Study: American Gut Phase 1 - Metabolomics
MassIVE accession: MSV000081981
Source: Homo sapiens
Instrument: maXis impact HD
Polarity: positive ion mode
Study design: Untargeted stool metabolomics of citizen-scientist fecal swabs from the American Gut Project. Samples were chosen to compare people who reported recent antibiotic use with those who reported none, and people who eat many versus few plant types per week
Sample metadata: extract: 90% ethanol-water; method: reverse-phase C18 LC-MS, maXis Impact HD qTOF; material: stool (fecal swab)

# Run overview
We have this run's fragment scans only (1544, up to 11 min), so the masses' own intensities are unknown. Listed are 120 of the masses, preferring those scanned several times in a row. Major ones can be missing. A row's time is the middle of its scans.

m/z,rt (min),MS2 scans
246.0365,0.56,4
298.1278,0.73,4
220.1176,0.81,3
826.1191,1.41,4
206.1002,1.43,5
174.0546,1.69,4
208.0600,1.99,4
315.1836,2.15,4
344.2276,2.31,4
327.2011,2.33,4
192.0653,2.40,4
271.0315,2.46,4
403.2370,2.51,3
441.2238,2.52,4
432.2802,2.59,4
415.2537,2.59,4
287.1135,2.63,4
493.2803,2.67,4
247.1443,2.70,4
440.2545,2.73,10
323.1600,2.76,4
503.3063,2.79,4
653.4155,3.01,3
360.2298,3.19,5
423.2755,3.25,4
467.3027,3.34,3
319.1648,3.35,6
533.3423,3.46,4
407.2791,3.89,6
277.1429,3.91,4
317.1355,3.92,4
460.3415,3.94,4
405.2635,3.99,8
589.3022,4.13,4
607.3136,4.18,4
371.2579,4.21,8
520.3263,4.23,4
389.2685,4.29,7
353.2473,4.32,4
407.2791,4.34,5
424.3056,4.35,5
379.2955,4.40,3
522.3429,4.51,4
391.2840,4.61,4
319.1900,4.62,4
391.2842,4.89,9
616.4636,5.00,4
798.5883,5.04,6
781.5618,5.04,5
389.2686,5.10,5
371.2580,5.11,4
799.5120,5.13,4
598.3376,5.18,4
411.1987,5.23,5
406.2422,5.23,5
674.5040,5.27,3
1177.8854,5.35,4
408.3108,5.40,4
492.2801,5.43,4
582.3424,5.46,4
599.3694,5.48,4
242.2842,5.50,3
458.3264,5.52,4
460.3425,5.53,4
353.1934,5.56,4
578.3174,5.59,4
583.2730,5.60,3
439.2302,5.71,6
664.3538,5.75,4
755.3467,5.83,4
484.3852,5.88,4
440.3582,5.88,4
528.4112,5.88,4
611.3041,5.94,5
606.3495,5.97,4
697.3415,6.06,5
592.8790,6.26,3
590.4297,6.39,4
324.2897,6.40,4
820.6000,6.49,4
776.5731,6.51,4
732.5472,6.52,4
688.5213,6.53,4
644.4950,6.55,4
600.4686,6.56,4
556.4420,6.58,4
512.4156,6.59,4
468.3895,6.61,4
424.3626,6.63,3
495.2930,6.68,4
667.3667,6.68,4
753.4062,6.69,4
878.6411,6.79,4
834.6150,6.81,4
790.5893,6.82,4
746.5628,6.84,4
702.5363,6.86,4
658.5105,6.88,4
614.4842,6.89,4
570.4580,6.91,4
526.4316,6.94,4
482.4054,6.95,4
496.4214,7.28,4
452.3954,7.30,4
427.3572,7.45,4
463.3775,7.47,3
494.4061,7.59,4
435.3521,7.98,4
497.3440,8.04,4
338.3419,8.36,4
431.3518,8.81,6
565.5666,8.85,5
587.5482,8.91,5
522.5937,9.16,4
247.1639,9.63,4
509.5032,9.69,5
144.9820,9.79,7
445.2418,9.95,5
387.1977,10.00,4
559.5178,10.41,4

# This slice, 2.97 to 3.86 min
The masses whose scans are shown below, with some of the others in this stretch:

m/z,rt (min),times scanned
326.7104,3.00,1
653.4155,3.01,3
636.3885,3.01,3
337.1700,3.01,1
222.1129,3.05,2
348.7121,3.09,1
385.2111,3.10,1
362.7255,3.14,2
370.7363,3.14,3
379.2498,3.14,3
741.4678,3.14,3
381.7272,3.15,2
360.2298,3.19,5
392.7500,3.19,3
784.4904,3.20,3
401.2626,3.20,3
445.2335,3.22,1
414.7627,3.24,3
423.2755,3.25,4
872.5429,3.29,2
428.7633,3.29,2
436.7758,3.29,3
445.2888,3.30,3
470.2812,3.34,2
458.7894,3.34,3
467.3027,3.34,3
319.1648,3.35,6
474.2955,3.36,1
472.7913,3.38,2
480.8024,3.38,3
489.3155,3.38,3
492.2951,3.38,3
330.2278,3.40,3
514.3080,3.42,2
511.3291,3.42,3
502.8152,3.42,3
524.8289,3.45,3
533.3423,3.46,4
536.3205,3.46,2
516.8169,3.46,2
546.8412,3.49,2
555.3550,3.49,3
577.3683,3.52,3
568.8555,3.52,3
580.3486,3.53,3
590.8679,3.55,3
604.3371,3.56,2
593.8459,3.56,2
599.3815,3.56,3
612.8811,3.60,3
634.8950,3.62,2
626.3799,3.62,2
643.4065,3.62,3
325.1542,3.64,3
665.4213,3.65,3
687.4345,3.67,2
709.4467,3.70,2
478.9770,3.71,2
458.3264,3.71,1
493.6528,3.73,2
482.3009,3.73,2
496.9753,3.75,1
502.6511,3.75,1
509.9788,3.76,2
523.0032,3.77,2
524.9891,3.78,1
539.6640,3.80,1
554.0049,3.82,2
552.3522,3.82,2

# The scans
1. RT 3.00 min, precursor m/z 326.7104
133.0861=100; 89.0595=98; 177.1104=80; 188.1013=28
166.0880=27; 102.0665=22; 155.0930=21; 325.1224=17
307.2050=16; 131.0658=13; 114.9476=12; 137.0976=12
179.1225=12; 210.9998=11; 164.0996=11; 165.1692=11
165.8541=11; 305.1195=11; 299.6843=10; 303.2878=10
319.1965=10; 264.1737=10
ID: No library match. No confident formula. Low-mass fragments fit 89.0595 C4H9O2+. Commonly read as 89.0595 (polyethylene glycol unit), though other structures fit.

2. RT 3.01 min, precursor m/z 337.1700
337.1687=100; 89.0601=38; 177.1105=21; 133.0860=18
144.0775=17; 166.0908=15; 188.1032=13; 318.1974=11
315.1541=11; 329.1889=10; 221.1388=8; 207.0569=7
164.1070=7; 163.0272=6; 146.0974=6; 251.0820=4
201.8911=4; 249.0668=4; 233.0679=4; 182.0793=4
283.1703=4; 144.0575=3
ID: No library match. No confident formula. Low-mass fragments fit 146.0974 C10H12N+, 89.0601 C4H9O2+. Commonly read as 89.0601 (polyethylene glycol unit), though other structures fit.

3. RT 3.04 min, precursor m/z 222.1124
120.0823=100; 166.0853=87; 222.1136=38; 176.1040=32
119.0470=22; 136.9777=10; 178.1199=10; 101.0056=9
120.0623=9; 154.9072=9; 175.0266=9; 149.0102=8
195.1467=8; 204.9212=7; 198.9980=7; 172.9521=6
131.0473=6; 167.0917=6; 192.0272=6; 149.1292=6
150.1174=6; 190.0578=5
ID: Composition C12H16NO3+; not identified further. A better scan would help confirm this.

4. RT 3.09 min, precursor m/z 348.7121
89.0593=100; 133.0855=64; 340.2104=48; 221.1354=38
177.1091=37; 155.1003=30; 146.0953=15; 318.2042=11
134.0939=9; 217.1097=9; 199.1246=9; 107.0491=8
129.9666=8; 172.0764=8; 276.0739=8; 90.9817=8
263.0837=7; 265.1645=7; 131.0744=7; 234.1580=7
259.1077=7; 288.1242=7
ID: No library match. No confident formula. Low-mass fragments fit 89.0593 C4H9O2+. Commonly read as 89.0593 (polyethylene glycol unit), though other structures fit.

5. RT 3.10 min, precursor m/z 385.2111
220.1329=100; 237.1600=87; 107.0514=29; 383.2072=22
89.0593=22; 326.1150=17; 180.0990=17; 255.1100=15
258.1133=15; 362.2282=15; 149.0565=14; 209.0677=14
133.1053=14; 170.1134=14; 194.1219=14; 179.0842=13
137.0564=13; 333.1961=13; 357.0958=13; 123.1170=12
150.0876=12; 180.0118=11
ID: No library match. No confident formula. Low-mass fragments fit 123.1170 C9H15+, 89.0593 C4H9O2+. Commonly read as 89.0593 (polyethylene glycol unit), though other structures fit.

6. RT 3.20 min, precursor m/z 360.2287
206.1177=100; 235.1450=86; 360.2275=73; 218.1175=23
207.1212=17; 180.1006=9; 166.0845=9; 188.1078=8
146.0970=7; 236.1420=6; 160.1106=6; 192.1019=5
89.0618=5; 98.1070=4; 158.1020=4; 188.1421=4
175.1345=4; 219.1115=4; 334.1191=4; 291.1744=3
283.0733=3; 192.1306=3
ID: Ion formula probably C20H30N3O3+. A better scan would help confirm this.
Assigned peaks:
  360.2275 = C20H30N3O3+ precursor
  235.1450 = C13H19N2O2+
  218.1175 = C13H16NO2+
  206.1177 = C12H16NO2+
  192.1019 = C11H14NO2+
  188.1078 = C12H14NO+
  146.0970 = C10H12N+

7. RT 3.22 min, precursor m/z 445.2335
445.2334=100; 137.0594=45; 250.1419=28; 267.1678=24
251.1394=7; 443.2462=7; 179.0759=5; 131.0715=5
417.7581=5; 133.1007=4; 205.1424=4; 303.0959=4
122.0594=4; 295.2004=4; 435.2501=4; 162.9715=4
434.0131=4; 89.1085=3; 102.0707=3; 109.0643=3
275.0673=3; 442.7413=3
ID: Likely formula C24H32N2O6 ([M+H]+, ion C24H33N2O6+).
Assigned peaks:
  445.2334 = C24H33N2O6+ precursor
  303.0959 = C15H15N2O5+
  295.2004 = C16H27N2O3+
  275.0673 = C13H11N2O5+
  251.1394 = C13H19N2O3+
  205.1424 = C10H21O4+
  137.0594 = C8H9O2+
  133.1007 = C10H13+
  122.0594 = C7H8NO+
  109.0643 = C7H9O+
Ranked candidates for C24H32N2O6 [M+H]+:
  JBIR-94, COc1cc(CCC(=O)NCCCCNC(=O)CCc2ccc(O)c(OC)c2)ccc1O 38%
  none of these 62%

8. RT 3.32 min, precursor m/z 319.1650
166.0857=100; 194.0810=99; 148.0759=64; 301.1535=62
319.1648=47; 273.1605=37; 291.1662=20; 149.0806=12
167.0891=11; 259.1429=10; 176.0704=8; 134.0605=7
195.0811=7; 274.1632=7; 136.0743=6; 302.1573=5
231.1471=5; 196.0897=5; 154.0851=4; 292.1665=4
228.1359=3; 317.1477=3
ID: Likely formula C17H22N2O4 ([M+H]+, ion C17H23N2O4+).
Assigned peaks:
  319.1648 = C17H23N2O4+ precursor
  301.1535 = C17H21N2O3+ (loss of H2O)
  273.1605 = C16H21N2O2+ (loss of CH2O2)
  259.1429 = C15H19N2O2+ (loss of C2H4O2)
  195.0811 = C14H11O+
  194.0810 = C10H12NO3+
  176.0704 = C10H10NO2+
  166.0857 = C9H12NO2+
  148.0759 = C9H10NO+
  134.0605 = C8H8NO+

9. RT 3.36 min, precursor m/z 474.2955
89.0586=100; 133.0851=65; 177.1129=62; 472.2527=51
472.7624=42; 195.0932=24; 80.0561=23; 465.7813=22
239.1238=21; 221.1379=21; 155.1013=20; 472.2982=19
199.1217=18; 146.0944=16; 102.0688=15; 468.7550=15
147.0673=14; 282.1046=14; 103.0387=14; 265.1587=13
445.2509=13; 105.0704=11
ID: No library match. No confident formula. Low-mass fragments fit 105.0704 C8H9+, 103.0387 C4H7O3+.

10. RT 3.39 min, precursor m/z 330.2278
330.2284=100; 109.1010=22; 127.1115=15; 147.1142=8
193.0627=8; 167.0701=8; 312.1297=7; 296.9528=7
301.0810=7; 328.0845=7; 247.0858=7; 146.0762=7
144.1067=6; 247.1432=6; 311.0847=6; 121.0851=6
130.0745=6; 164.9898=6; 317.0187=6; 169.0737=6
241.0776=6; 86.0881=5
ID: Ion formula probably C17H32NO5+.

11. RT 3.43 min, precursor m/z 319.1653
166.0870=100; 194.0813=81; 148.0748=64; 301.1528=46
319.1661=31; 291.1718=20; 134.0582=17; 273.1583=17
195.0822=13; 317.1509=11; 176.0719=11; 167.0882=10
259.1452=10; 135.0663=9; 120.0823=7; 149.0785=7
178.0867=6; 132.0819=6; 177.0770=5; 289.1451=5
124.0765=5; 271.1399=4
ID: Likely formula C17H22N2O4 ([M+H]+, ion C17H23N2O4+).
Assigned peaks:
  319.1661 = C17H23N2O4+ precursor
  291.1718 = C16H23N2O3+ (loss of CO)
  273.1583 = C16H21N2O2+ (loss of CH2O2)
  259.1452 = C15H19N2O2+ (loss of C2H4O2)
  194.0813 = C10H12NO3+
  178.0867 = C10H12NO2+
  166.0870 = C9H12NO2+
  148.0748 = C9H10NO+
  124.0765 = C7H10NO+

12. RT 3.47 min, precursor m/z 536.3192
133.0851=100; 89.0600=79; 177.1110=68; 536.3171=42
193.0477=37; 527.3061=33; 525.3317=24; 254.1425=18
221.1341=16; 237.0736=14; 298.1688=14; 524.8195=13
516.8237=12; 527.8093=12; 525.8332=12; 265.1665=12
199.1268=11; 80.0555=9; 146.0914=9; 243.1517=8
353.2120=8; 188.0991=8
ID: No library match. No confident formula. Low-mass fragments fit 89.0600 C4H9O2+. Commonly read as 89.0600 (polyethylene glycol unit), though other structures fit.

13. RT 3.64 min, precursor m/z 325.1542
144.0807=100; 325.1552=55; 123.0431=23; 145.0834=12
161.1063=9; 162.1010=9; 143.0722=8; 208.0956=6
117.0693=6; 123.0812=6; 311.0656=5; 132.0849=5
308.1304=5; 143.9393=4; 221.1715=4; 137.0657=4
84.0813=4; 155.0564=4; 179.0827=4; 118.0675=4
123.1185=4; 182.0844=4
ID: Likely formula C19H20N2O3 ([M+H]+, ion C19H21N2O3+). Likely class: Indoles and derivatives.
Assigned peaks:
  325.1552 = C19H21N2O3+ precursor
  208.0956 = C11H14NO3+
  179.0827 = C9H11N2O2+
  144.0807 = C10H10N+
  123.0812 = C8H11O+
  117.0693 = C9H9+
  84.0813 = C5H10N+
Ranked candidates for C19H20N2O3 [M+H]+:
  N-[2-(1H-indol-3-yl)ethyl]-2-(4-methoxyphenoxy)acetamide, COc1ccc(OCC(=O)NCCc2c[nH]c3ccccc23)cc1 6%
  O=C(CCc1ccc(O)c(O)c1)NCCc1c[nH]c2ccccc12 (in silico) 4%
  O=C(CCc1cc(O)cc(O)c1)NCCc1c[nH]c2ccccc12 (in silico) 3%
  none of these 87%

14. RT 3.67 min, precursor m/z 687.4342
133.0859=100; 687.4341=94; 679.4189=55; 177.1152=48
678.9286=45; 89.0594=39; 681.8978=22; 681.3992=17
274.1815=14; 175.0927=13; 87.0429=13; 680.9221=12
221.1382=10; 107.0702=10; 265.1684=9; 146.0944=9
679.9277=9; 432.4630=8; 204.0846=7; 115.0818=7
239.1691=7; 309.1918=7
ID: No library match. No confident formula. Low-mass fragments fit 107.0702 C4H11O3+, 89.0594 C4H9O2+. Commonly read as 89.0594 (polyethylene glycol unit), though other structures fit.

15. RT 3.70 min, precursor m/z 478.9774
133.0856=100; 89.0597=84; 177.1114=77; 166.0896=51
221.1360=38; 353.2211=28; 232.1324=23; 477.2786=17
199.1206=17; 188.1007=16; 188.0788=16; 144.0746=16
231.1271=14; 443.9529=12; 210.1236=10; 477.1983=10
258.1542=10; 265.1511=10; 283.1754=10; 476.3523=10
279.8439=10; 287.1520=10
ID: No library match. No confident formula. Low-mass fragments fit 89.0597 C4H9O2+. Commonly read as 89.0597 (polyethylene glycol unit), though other structures fit.

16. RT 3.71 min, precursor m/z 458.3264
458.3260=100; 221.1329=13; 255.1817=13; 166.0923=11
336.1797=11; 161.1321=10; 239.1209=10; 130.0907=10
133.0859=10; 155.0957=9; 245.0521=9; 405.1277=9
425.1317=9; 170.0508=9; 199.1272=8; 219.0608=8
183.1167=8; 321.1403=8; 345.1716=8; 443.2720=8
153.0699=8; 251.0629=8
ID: Ion formula probably C28H44NO4+.

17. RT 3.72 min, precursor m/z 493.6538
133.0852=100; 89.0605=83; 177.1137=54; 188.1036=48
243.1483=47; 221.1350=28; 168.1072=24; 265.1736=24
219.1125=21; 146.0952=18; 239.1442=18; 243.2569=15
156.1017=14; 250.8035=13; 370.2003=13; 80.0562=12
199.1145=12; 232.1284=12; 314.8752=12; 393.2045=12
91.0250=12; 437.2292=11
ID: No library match. No confident formula. Low-mass fragments fit 89.0605 C4H9O2+. Commonly read as 89.0605 (polyethylene glycol unit), though other structures fit.

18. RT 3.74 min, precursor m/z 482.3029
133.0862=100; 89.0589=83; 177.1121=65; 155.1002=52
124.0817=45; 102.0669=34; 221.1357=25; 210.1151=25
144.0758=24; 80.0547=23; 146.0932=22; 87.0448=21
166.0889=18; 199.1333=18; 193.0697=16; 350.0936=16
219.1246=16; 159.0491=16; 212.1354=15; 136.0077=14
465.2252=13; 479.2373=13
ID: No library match. No confident formula. Low-mass fragments fit 133.0862 C6H13O3+, 89.0589 C4H9O2+, 87.0448 C4H7O2+. Commonly read as 133.0862 (polyethylene glycol unit), 89.0589 (polyethylene glycol unit), though other structures fit.

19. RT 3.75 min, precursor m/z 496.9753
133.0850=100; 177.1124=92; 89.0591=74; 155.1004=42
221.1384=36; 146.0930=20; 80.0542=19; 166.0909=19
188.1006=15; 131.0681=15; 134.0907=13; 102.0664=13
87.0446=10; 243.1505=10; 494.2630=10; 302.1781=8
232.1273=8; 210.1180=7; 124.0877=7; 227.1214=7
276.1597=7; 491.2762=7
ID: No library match. No confident formula. Low-mass fragments fit 89.0591 C4H9O2+, 87.0446 C4H7O2+. Commonly read as 89.0591 (polyethylene glycol unit), though other structures fit.

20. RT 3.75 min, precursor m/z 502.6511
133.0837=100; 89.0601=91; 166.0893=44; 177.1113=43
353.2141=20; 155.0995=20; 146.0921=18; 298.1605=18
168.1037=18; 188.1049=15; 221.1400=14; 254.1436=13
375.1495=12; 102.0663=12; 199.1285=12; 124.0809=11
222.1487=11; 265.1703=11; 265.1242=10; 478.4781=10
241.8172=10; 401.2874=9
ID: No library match. No confident formula. Low-mass fragments fit 146.0921 C5H12N3O2+, 89.0601 C4H9O2+. Commonly read as 89.0601 (polyethylene glycol unit), though other structures fit.

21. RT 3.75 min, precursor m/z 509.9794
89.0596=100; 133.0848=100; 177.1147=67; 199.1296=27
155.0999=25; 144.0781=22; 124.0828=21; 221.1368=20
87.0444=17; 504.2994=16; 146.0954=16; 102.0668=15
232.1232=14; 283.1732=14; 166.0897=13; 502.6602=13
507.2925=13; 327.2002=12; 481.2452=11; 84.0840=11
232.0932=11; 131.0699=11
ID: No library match. No confident formula. Low-mass fragments fit 89.0596 C4H9O2+, 87.0444 C4H7O2+. Commonly read as 89.0596 (polyethylene glycol unit), though other structures fit.

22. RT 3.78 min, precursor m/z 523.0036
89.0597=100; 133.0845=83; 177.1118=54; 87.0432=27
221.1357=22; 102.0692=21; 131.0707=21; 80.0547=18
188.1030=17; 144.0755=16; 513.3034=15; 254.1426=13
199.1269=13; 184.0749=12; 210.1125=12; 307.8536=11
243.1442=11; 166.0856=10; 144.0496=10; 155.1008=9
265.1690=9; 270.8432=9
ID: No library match. No confident formula. Low-mass fragments fit 131.0707 C6H11O3+, 89.0597 C4H9O2+, 87.0432 C4H7O2+. Commonly read as 89.0597 (polyethylene glycol unit), though other structures fit.

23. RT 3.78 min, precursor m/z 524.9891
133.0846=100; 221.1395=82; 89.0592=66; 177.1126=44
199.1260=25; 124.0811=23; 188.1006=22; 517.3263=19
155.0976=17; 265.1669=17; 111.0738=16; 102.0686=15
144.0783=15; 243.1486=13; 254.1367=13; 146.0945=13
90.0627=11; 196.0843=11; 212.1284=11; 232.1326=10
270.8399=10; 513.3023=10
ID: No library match. No confident formula. Low-mass fragments fit 89.0592 C4H9O2+. Commonly read as 89.0592 (polyethylene glycol unit), though other structures fit.

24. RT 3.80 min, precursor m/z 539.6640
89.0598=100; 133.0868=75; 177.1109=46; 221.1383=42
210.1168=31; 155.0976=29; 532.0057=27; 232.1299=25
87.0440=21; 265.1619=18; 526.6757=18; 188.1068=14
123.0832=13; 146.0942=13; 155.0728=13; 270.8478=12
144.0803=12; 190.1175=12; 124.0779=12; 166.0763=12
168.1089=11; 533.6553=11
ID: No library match. No confident formula. Low-mass fragments fit 144.0803 C10H10N+, 133.0868 C6H13O3+, 89.0598 C4H9O2+, 87.0440 C4H7O2+. Commonly read as 133.0868 (polyethylene glycol unit), 89.0598 (polyethylene glycol unit), though other structures fit.

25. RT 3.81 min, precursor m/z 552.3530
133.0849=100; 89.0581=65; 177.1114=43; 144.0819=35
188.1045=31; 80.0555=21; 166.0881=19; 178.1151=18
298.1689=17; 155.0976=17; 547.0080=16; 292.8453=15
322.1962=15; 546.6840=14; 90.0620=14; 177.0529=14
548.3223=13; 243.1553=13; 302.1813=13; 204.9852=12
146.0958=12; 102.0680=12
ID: Ion formula probably C30H50NO8+. A better scan would help confirm this.

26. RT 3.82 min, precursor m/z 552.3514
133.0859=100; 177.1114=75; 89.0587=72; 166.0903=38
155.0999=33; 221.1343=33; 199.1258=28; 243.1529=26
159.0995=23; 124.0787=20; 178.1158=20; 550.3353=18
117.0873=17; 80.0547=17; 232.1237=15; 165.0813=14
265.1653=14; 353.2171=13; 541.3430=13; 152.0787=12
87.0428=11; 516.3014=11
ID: Ion formula probably C30H50NO8+. A better scan would help confirm this.

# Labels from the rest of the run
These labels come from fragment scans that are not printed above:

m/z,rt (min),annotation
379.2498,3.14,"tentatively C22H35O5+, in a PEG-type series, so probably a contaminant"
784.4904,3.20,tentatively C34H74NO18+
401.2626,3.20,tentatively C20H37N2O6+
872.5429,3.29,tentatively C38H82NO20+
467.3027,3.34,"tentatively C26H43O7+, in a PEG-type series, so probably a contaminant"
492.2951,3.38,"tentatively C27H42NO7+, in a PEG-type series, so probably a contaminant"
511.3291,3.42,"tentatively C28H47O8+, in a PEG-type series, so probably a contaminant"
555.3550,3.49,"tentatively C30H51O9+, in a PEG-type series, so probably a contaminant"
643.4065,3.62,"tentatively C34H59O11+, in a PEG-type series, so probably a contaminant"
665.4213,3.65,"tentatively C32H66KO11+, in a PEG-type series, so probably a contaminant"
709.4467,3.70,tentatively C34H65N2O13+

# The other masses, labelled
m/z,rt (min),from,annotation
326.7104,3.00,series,"probably an ethoxylated polymer, in a series with steps of C2H4O"
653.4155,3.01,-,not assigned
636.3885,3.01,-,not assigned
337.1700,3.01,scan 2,not assigned
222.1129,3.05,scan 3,probably C12H16NO3+
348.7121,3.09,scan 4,not assigned
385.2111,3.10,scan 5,not assigned
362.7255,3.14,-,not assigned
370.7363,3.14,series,"probably an ethoxylated polymer, in a series with steps of C2H4O"
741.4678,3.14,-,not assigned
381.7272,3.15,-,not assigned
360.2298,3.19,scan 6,tentatively C20H30N3O3+
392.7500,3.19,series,"probably an ethoxylated polymer, in a series with steps of C2H4O"
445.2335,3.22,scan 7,probably C24H32N2O6 [M+H]+
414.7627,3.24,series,"probably an ethoxylated polymer, in a series with steps of C2H4O"
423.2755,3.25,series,"probably an ethoxylated polymer, in a series with steps of C2H4O"
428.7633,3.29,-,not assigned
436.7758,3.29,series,"probably an ethoxylated polymer, in a series with steps of C2H4O"
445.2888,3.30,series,"probably an ethoxylated polymer, in a series with steps of C2H4O"
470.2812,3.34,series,"probably an ethoxylated polymer, in a series with steps of C2H4O"
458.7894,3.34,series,"probably an ethoxylated polymer, in a series with steps of C2H4O"
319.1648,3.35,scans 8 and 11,probably C17H22N2O4 [M+H]+
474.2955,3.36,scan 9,not assigned
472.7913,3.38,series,"probably an ethoxylated polymer, in a series with steps of C2H4O"
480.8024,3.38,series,"probably an ethoxylated polymer, in a series with steps of C2H4O"
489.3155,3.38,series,"probably an ethoxylated polymer, in a series with steps of C2H4O"
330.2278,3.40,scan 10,tentatively C17H32NO5+
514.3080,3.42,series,"probably an ethoxylated polymer, in a series with steps of C2H4O"
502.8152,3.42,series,"probably an ethoxylated polymer, in a series with steps of C2H4O"
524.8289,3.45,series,"probably an ethoxylated polymer, in a series with steps of C2H4O"
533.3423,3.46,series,"probably an ethoxylated polymer, in a series with steps of C2H4O"
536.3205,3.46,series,"probably an ethoxylated polymer, in a series with steps of C2H4O"
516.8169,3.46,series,"probably an ethoxylated polymer, in a series with steps of C2H4O"
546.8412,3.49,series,"probably an ethoxylated polymer, in a series with steps of C2H4O"
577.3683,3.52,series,"probably an ethoxylated polymer, in a series with steps of C2H4O"
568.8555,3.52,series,"probably an ethoxylated polymer, in a series with steps of C2H4O"
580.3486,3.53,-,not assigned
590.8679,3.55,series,"probably an ethoxylated polymer, in a series with steps of C2H4O"
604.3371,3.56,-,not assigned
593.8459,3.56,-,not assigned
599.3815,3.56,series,"probably an ethoxylated polymer, in a series with steps of C2H4O"
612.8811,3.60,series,"probably an ethoxylated polymer, in a series with steps of C2H4O"
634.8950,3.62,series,"probably an ethoxylated polymer, in a series with steps of C2H4O"
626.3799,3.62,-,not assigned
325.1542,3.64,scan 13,probably C19H20N2O3 [M+H]+
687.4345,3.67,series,"probably an ethoxylated polymer, in a series with steps of C2H4O"
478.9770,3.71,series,"probably an ethoxylated polymer, in a series with steps of C2H4O"
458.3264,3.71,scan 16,tentatively C28H44NO4+
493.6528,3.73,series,"probably an ethoxylated polymer, in a series with steps of C2H4O"
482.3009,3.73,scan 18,not assigned
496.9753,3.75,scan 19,not assigned
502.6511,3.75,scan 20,not assigned
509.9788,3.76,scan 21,not assigned
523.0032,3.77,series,"probably an ethoxylated polymer, in a series with steps of C2H4O"
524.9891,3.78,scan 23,not assigned
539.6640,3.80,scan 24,not assigned
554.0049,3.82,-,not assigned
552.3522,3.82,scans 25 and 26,"tentatively C30H50NO8+, in a PEG-type series, so probably a contaminant"